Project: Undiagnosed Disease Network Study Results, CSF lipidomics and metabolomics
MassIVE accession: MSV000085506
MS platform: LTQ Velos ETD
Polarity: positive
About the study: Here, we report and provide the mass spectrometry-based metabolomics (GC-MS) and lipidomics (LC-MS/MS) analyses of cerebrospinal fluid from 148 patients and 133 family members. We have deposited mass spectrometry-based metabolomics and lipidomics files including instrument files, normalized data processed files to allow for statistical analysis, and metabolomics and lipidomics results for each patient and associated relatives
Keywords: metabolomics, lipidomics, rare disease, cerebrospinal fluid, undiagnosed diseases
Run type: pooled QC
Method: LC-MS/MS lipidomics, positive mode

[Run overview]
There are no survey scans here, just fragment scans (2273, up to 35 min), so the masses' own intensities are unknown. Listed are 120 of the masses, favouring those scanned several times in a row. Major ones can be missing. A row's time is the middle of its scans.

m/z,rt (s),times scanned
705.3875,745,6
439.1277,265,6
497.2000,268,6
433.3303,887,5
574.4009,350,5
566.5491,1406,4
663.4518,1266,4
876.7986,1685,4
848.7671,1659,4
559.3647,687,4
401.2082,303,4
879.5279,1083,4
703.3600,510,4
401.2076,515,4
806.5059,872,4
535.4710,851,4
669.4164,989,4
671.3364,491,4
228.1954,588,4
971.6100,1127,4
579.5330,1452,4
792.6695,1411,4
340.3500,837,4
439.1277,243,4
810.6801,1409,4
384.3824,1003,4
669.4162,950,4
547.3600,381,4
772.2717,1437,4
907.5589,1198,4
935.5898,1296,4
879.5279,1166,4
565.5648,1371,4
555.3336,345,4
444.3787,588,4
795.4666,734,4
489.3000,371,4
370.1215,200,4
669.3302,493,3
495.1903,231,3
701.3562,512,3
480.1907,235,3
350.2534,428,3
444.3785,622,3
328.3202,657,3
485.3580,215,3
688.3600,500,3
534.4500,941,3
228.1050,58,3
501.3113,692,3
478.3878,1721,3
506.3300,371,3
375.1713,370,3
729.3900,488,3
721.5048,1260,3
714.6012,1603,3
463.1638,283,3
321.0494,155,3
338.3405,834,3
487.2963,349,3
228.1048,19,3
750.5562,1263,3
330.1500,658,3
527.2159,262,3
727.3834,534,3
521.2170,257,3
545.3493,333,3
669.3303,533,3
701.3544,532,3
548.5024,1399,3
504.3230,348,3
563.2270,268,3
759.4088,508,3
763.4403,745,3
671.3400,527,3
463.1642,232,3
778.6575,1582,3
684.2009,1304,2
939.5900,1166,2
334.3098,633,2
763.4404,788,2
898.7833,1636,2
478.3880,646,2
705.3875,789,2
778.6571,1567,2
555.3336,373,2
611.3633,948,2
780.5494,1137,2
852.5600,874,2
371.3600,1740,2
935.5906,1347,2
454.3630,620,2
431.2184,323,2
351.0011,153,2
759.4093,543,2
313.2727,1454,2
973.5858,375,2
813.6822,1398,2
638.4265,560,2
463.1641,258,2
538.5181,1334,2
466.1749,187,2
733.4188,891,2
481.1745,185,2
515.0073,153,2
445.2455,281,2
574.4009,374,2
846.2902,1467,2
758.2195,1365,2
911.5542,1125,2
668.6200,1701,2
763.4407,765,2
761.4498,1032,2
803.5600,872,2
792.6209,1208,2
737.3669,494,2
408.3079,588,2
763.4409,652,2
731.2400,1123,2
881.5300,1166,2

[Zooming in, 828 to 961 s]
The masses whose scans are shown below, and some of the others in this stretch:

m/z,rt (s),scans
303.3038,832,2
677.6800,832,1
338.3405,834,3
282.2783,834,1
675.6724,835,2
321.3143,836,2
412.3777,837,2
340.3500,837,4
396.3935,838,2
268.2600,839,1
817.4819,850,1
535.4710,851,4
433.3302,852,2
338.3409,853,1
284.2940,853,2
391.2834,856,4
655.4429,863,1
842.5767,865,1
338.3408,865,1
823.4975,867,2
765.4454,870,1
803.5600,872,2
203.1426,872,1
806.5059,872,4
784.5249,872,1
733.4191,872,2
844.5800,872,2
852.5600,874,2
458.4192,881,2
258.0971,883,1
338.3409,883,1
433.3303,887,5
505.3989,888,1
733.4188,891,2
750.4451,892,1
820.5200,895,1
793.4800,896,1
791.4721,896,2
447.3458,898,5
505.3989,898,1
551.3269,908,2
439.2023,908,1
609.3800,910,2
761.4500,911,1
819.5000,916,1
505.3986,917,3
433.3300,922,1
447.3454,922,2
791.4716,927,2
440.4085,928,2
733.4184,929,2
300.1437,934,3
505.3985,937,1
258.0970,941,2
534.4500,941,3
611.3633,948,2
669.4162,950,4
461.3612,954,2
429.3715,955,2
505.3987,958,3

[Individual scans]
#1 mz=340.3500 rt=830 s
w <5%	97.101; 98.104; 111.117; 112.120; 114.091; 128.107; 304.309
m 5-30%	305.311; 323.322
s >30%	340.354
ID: By mass alone: 128.107 C7H14NO+, 114.091 C6H12NO+, 111.117 C8H15+, 97.101 C7H13+. No formula scored well. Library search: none.

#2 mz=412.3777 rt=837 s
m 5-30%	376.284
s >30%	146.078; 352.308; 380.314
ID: Ion formula C25H50NO3+; adduct and structure open. A better scan would help confirm this. Much of the strong signal is not assigned to this ion.

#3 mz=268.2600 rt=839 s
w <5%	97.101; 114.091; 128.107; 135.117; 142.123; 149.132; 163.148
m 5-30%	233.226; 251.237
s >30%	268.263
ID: C17H34NO+; most likely C17H33NO as [M+H]+. No structure assigned. Estimated probability 0.75.
Peak assignments: m/z 97.101 C7H13+ | m/z 114.091 C6H12NO+ | m/z 128.107 C7H14NO+ | m/z 135.117 C10H15+ | m/z 142.123 C8H16NO+ | m/z 233.226 C17H29+ (loss of H2O + NH3) | m/z 251.237 C17H31O+ (loss of NH3) | m/z 268.263 C17H34NO+ (precursor)

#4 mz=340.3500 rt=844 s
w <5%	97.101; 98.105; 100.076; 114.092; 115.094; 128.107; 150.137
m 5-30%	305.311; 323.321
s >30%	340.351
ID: By mass alone: 128.107 C7H14NO+, 114.092 C6H12NO+, 100.076 C5H10NO+, 97.101 C7H13+. No formula scored well. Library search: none.

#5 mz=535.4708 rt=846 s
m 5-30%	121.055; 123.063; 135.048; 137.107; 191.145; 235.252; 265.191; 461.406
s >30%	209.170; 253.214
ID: Ion formula C34H63O4+; adduct and structure open. A better scan would help confirm this.

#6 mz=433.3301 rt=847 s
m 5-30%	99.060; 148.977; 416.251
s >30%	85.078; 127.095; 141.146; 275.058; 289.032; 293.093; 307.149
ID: Ion formula C27H45O4+; adduct and structure open. A better scan would help confirm this. Much of the strong signal is not assigned to this ion.

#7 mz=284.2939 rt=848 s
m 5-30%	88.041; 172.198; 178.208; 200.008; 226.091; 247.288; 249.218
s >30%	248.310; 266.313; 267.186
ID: Tentative composition C18H38NO+.

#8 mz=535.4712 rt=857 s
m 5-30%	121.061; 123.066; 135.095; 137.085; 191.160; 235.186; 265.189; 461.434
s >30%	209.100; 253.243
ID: Ion formula C34H63O4+; adduct and structure open. A better scan would help confirm this.

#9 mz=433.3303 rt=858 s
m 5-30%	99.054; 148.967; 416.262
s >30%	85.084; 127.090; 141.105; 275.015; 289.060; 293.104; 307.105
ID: Tentative composition C27H45O4+. A better scan would help confirm this. Much of the strong signal is not assigned to this ion.

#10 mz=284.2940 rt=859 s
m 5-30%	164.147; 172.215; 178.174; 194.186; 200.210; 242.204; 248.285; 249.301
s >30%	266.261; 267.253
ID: Ion formula C18H38NO+; adduct and structure open.

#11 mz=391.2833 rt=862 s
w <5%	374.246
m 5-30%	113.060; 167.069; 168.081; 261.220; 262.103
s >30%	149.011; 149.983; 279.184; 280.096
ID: Tentative composition C24H39O4+. Much of the strong signal is not assigned to this ion.

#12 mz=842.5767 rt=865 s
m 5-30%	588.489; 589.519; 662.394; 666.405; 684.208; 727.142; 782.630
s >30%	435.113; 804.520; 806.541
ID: Tentative composition C50H76N5O6+. This ion alone may not settle the call.

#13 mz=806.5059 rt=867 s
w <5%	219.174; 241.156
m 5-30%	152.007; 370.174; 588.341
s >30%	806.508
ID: [M+Na]+ of C48H69N3O6; a weak lead is CC(C)Cc1cc(Cn2c(=O)n(Cc3cc(CC(C)C)c(O)c(C(C)(C)C)c3)c(=O)n(Cc3cc(CC(C)C)c(O)c(C(C)(C)C)c3)c2=O)cc(C(C)(C)C)c1O or something close to it. Estimated probability 0.51. Class: Benzene and substituted derivatives.
Peak assignments: m/z 152.007 C3H3N3NaO3+ | m/z 219.174 C15H23O+ | m/z 241.156 C15H22NaO+ | m/z 370.174 C18H25N3NaO4+ | m/z 588.341 C33H47N3NaO5+ | m/z 806.508 C48H69N3NaO6+ (precursor)

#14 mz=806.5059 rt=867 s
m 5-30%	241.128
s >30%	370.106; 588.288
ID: Tentative composition C48H69N3NaO6+. A better scan would help confirm this.

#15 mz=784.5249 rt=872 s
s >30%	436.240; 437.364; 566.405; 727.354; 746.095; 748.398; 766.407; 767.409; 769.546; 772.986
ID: Appears at about the same time as scan 13, and the two masses fit one molecule, C48H69N3O6, as [M+Na]+ there and [M+H]+ here. The ion is then C48H70N3O6+.

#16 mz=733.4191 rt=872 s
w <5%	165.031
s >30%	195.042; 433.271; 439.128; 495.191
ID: Tentative formulas, best first: C37H67O10P2+ 0.17. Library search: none.

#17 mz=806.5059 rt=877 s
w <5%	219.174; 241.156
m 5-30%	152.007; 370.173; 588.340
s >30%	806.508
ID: [M+Na]+ of C48H69N3O6; a weak lead is CC(C)Cc1cc(Cn2c(=O)n(Cc3cc(CC(C)C)c(O)c(C(C)(C)C)c3)c(=O)n(Cc3cc(CC(C)C)c(O)c(C(C)(C)C)c3)c2=O)cc(C(C)(C)C)c1O or something close to it. Estimated probability 0.51. Class: Benzene and substituted derivatives.
Peak assignments: m/z 152.007 C3H3N3NaO3+ | m/z 219.174 C15H23O+ | m/z 241.156 C15H22NaO+ | m/z 370.173 C18H25N3NaO4+ | m/z 588.340 C33H47N3NaO5+ | m/z 806.508 C48H69N3NaO6+ (precursor)

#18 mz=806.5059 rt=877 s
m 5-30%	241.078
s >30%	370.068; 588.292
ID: Tentative composition C48H69N3NaO6+. A better scan would help confirm this.

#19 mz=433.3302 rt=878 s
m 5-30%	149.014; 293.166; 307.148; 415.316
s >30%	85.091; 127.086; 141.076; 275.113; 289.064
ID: Tentative composition C27H45O4+. A better scan would help confirm this. Much of the strong signal is not assigned to this ion.

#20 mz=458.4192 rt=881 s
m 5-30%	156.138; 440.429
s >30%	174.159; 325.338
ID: By mass alone: 174.159 C8H20N3O+, 156.138 C9H18NO+. No formula scored well. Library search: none.

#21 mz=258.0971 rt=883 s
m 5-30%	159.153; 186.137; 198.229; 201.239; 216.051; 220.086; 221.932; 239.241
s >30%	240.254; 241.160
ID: Mass differences fit C3H6 to 216.051. No formula scored well. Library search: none.

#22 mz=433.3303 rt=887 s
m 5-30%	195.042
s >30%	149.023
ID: Tentative composition C27H45O4+. Estimated probability 0.63. Class: Benzene and substituted derivatives.
Peak assignments: m/z 149.023 C8H5O3+

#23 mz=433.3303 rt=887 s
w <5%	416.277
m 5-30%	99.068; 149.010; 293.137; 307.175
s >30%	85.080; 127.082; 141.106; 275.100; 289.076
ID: Ion formula C27H45O4+; adduct and structure open. A better scan would help confirm this. Much of the strong signal is not assigned to this ion.

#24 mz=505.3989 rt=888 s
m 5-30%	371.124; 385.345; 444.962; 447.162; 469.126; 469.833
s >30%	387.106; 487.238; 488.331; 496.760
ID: Tentative composition C30H53N2O4+. A better scan would help confirm this. Much of the strong signal is not assigned to this ion.

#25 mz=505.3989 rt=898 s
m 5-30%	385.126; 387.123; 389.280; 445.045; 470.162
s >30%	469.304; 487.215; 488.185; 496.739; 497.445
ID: Tentative composition C30H53N2O4+. A better scan would help confirm this. Much of the strong signal is not assigned to this ion.

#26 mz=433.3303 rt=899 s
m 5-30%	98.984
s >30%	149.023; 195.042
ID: Tentative composition C27H45O4+. Estimated probability 0.63. Class: Benzene and substituted derivatives.
Peak assignments: m/z 149.023 C8H5O3+

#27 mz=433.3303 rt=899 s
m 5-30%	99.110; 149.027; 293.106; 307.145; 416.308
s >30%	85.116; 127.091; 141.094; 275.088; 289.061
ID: Tentative composition C27H45O4+. A better scan would help confirm this. Much of the strong signal is not assigned to this ion.

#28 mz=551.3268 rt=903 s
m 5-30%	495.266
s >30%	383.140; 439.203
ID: [M+H]+ of C34H47O4P; best candidate, uncertain: bis(2,4-ditert-butylphenyl) phenyl phosphate, CC(C)(C)c1ccc(OP(=O)(Oc2ccccc2)Oc2ccc(C(C)(C)C)cc2C(C)(C)C)c(C(C)(C)C)c1. Estimated probability 0.55. Class: Organic phosphoric acids and derivatives.
Peak assignments: m/z 383.140 C22H24O4P+ | m/z 439.203 C26H32O4P+ | m/z 495.266 C30H40O4P+ (loss of C4H8)
Possible structures for C34H47O4P [M+H]+ (probability): 0.55 bis(2,4-ditert-butylphenyl) phenyl phosphate, CC(C)(C)c1ccc(OP(=O)(Oc2ccccc2)Oc2ccc(C(C)(C)C)cc2C(C)(C)C)c(C(C)(C)C)c1 | 0.45 none of these

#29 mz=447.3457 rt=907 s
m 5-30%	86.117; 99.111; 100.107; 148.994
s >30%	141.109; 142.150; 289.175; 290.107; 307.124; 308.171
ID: Tentative composition C28H47O4+. A better scan would help confirm this. Much of the strong signal is not assigned to this ion.

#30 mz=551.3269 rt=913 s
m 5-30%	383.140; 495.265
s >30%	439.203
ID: [M+H]+ of C34H47O4P; best candidate, uncertain: bis(2,4-ditert-butylphenyl) phenyl phosphate, CC(C)(C)c1ccc(OP(=O)(Oc2ccccc2)Oc2ccc(C(C)(C)C)cc2C(C)(C)C)c(C(C)(C)C)c1. Estimated probability 0.55. Class: Organic phosphoric acids and derivatives.
Peak assignments: m/z 383.140 C22H24O4P+ | m/z 439.203 C26H32O4P+ | m/z 495.265 C30H40O4P+ (loss of C4H8)
Possible structures for C34H47O4P [M+H]+ (probability): 0.55 bis(2,4-ditert-butylphenyl) phenyl phosphate, CC(C)(C)c1ccc(OP(=O)(Oc2ccccc2)Oc2ccc(C(C)(C)C)cc2C(C)(C)C)c(C(C)(C)C)c1 | 0.45 none of these

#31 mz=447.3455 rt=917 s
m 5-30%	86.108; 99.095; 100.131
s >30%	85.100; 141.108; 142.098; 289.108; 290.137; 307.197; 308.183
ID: Tentative composition C28H47O4+. A better scan would help confirm this. Much of the strong signal is not assigned to this ion.

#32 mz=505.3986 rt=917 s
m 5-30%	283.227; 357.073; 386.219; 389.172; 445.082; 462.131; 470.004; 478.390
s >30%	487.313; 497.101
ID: Tentative composition C30H53N2O4+. A better scan would help confirm this. Much of the strong signal is not assigned to this ion.

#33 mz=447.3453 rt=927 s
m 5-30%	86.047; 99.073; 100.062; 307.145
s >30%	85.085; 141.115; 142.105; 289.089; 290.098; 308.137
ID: Ion formula C28H47O4+; adduct and structure open. A better scan would help confirm this. Much of the strong signal is not assigned to this ion.

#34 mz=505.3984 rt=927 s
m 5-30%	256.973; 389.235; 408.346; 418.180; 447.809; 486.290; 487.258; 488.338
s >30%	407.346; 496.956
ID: Tentative composition C30H53N2O4+. A better scan would help confirm this. Much of the strong signal is not assigned to this ion.

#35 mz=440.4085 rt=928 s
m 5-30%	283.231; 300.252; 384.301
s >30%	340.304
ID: Ion formula C27H54NO3+; adduct and structure open. A better scan would help confirm this. Much of the strong signal is not assigned to this ion.

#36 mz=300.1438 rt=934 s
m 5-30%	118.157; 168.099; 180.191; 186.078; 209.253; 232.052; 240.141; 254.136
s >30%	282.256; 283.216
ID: No formula scored well. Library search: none.

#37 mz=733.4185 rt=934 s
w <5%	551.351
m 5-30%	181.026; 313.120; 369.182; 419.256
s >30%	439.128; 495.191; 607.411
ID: Tentative formulas, best first: C37H67O10P2+ 0.41; C42H63NaO7P+ 0.12. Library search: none.

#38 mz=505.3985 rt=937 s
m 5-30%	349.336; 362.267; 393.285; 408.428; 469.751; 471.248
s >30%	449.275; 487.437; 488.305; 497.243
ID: Tentative composition C30H53N2O4+. A better scan would help confirm this. Much of the strong signal is not assigned to this ion.

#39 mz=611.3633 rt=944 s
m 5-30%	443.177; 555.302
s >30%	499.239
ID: Tentative composition C40H52O3P+. Estimated probability 0.66. Class: Benzene and substituted derivatives.
Peak assignments: m/z 443.177 C28H28O3P+ | m/z 499.239 C32H36O3P+ | m/z 555.302 C36H44O3P+ (loss of C4H8)
Possible structures for C40H51O3P [M+H]+ (probability): 0.10 CC(C)(C)c1ccc(OP(Oc2ccc(-c3ccccc3)cc2)Oc2ccc(C(C)(C)C)cc2C(C)(C)C)c(C(C)(C)C)c1 (in silico) | 0.90 none of these

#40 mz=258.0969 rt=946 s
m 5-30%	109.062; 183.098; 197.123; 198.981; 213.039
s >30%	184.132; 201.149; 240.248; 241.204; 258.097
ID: Mass differences fit C2H7N to 213.039. No formula scored well. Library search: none.

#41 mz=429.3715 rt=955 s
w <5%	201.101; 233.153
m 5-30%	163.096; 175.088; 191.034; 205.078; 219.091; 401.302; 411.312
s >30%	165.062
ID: Tentative composition C29H49O2+. A better scan would help confirm this. Much of the strong signal is not assigned to this ion.

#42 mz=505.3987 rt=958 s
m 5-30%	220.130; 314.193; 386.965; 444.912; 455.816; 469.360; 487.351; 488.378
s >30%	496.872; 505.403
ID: Tentative composition C30H53N2O4+. A better scan would help confirm this. Much of the strong signal is not assigned to this ion.

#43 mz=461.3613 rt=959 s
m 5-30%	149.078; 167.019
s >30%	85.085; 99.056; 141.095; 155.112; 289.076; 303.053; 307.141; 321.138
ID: Ion formula C29H49O4+; adduct and structure open. A better scan would help confirm this. Much of the strong signal is not assigned to this ion.

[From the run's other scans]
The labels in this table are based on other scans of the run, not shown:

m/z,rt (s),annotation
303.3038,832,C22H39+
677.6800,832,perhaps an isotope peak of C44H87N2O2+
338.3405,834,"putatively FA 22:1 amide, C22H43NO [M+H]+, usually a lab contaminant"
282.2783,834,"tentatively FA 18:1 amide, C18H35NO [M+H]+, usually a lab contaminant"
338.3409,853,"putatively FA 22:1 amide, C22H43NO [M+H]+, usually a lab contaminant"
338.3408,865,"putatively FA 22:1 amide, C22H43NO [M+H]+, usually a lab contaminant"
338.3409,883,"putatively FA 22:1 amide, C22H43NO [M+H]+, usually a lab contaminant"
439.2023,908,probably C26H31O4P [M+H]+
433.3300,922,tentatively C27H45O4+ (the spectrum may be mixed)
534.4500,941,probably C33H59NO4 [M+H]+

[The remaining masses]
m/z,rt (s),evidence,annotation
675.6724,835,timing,"probably [2M+H]+ of the molecule that gives 338.3405 (putatively FA 22:1 amide), usually a lab contaminant"
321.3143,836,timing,"probably [M+H-NH3]+ of the molecule that gives 338.3405 (putatively FA 22:1 amide), usually a lab contaminant"
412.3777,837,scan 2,probably C25H50NO3+ (the spectrum may be mixed)
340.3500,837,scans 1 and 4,unknown
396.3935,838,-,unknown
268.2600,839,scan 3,probably C17H33NO [M+H]+
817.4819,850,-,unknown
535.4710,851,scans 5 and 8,probably C34H63O4+
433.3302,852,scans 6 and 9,probably C27H45O4+ (the spectrum may be mixed)
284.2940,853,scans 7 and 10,tentatively C18H38NO+
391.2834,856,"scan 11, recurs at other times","tentatively C24H39O4+ (the spectrum may be mixed) (perhaps background, or a peak's tail)"
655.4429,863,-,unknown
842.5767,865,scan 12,tentatively C50H76N5O6+
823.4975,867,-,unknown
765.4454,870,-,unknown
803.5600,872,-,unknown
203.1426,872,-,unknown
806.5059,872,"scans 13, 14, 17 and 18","tentatively CC(C)Cc1cc(Cn2c(=O)n(Cc3cc(CC(C)C)c(O)c(C(C)(C)C)c3)c(=O)n(Cc3cc(CC(C)C)c(O)c(C(C)(C)C)c3)c2=O)cc(C(C)(C)C)c1O or an isomer, C48H69N3O6 [M+Na]+, usually a lab contaminant"
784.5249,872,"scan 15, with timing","probably [M+H]+ of the molecule that gives 806.5059 (C48H69N3O6), usually a lab contaminant"
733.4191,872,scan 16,unknown
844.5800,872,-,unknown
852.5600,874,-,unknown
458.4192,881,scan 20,unknown
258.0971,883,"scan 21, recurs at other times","unknown (perhaps background, or a peak's tail)"
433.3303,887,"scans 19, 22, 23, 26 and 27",tentatively C27H45O4+ (the spectrum may be mixed)
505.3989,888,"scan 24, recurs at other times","tentatively C30H53N2O4+ (the spectrum may be mixed) (perhaps background, or a peak's tail)"
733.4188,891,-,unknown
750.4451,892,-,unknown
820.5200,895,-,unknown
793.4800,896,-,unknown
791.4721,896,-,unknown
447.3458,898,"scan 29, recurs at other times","tentatively C28H47O4+ (the spectrum may be mixed) (perhaps background, or a peak's tail)"
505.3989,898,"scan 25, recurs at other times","tentatively C30H53N2O4+ (the spectrum may be mixed) (perhaps background, or a peak's tail)"
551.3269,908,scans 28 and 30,"tentatively bis(2,4-ditert-butylphenyl) phenyl phosphate, C34H47O4P [M+H]+, usually a lab contaminant"
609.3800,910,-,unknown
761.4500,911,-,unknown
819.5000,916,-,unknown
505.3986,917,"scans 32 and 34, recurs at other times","tentatively C30H53N2O4+ (the spectrum may be mixed) (perhaps background, or a peak's tail)"
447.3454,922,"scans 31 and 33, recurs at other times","tentatively C28H47O4+ (the spectrum may be mixed) (perhaps background, or a peak's tail)"
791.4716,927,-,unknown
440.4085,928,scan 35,probably C27H54NO3+ (the spectrum may be mixed)
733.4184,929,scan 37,unknown
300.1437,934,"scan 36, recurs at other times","unknown (perhaps background, or a peak's tail)"
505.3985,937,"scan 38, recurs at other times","tentatively C30H53N2O4+ (the spectrum may be mixed) (perhaps background, or a peak's tail)"
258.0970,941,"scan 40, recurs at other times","unknown (perhaps background, or a peak's tail)"
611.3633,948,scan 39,tentatively C40H52O3P+
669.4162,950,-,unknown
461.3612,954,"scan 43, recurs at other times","probably C29H49O4+ (the spectrum may be mixed) (perhaps background, or a peak's tail)"
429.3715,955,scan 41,tentatively C29H49O2+ (the spectrum may be mixed)
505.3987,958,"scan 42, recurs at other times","tentatively C30H53N2O4+ (the spectrum may be mixed) (perhaps background, or a peak's tail)"

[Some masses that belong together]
- At 834 s, 3 masses probably come from one molecule, putatively FA 22:1 amide (C22H43NO), usually a lab contaminant: 338.3405 [M+H]+, 675.6724 [2M+H]+ and 321.3143 [M+H-NH3]+.
- At 872 s, 2 masses probably come from one molecule, tentatively CC(C)Cc1cc(Cn2c(=O)n(Cc3cc(CC(C)C)c(O)c(C(C)(C)C)c3)c(=O)n(Cc3cc(CC(C)C)c(O)c(C(C)(C)C)c3)c2=O)cc(C(C)(C)C)c1O or an isomer (C48H69N3O6), usually a lab contaminant: 806.5059 [M+Na]+ and 784.5249 [M+H]+.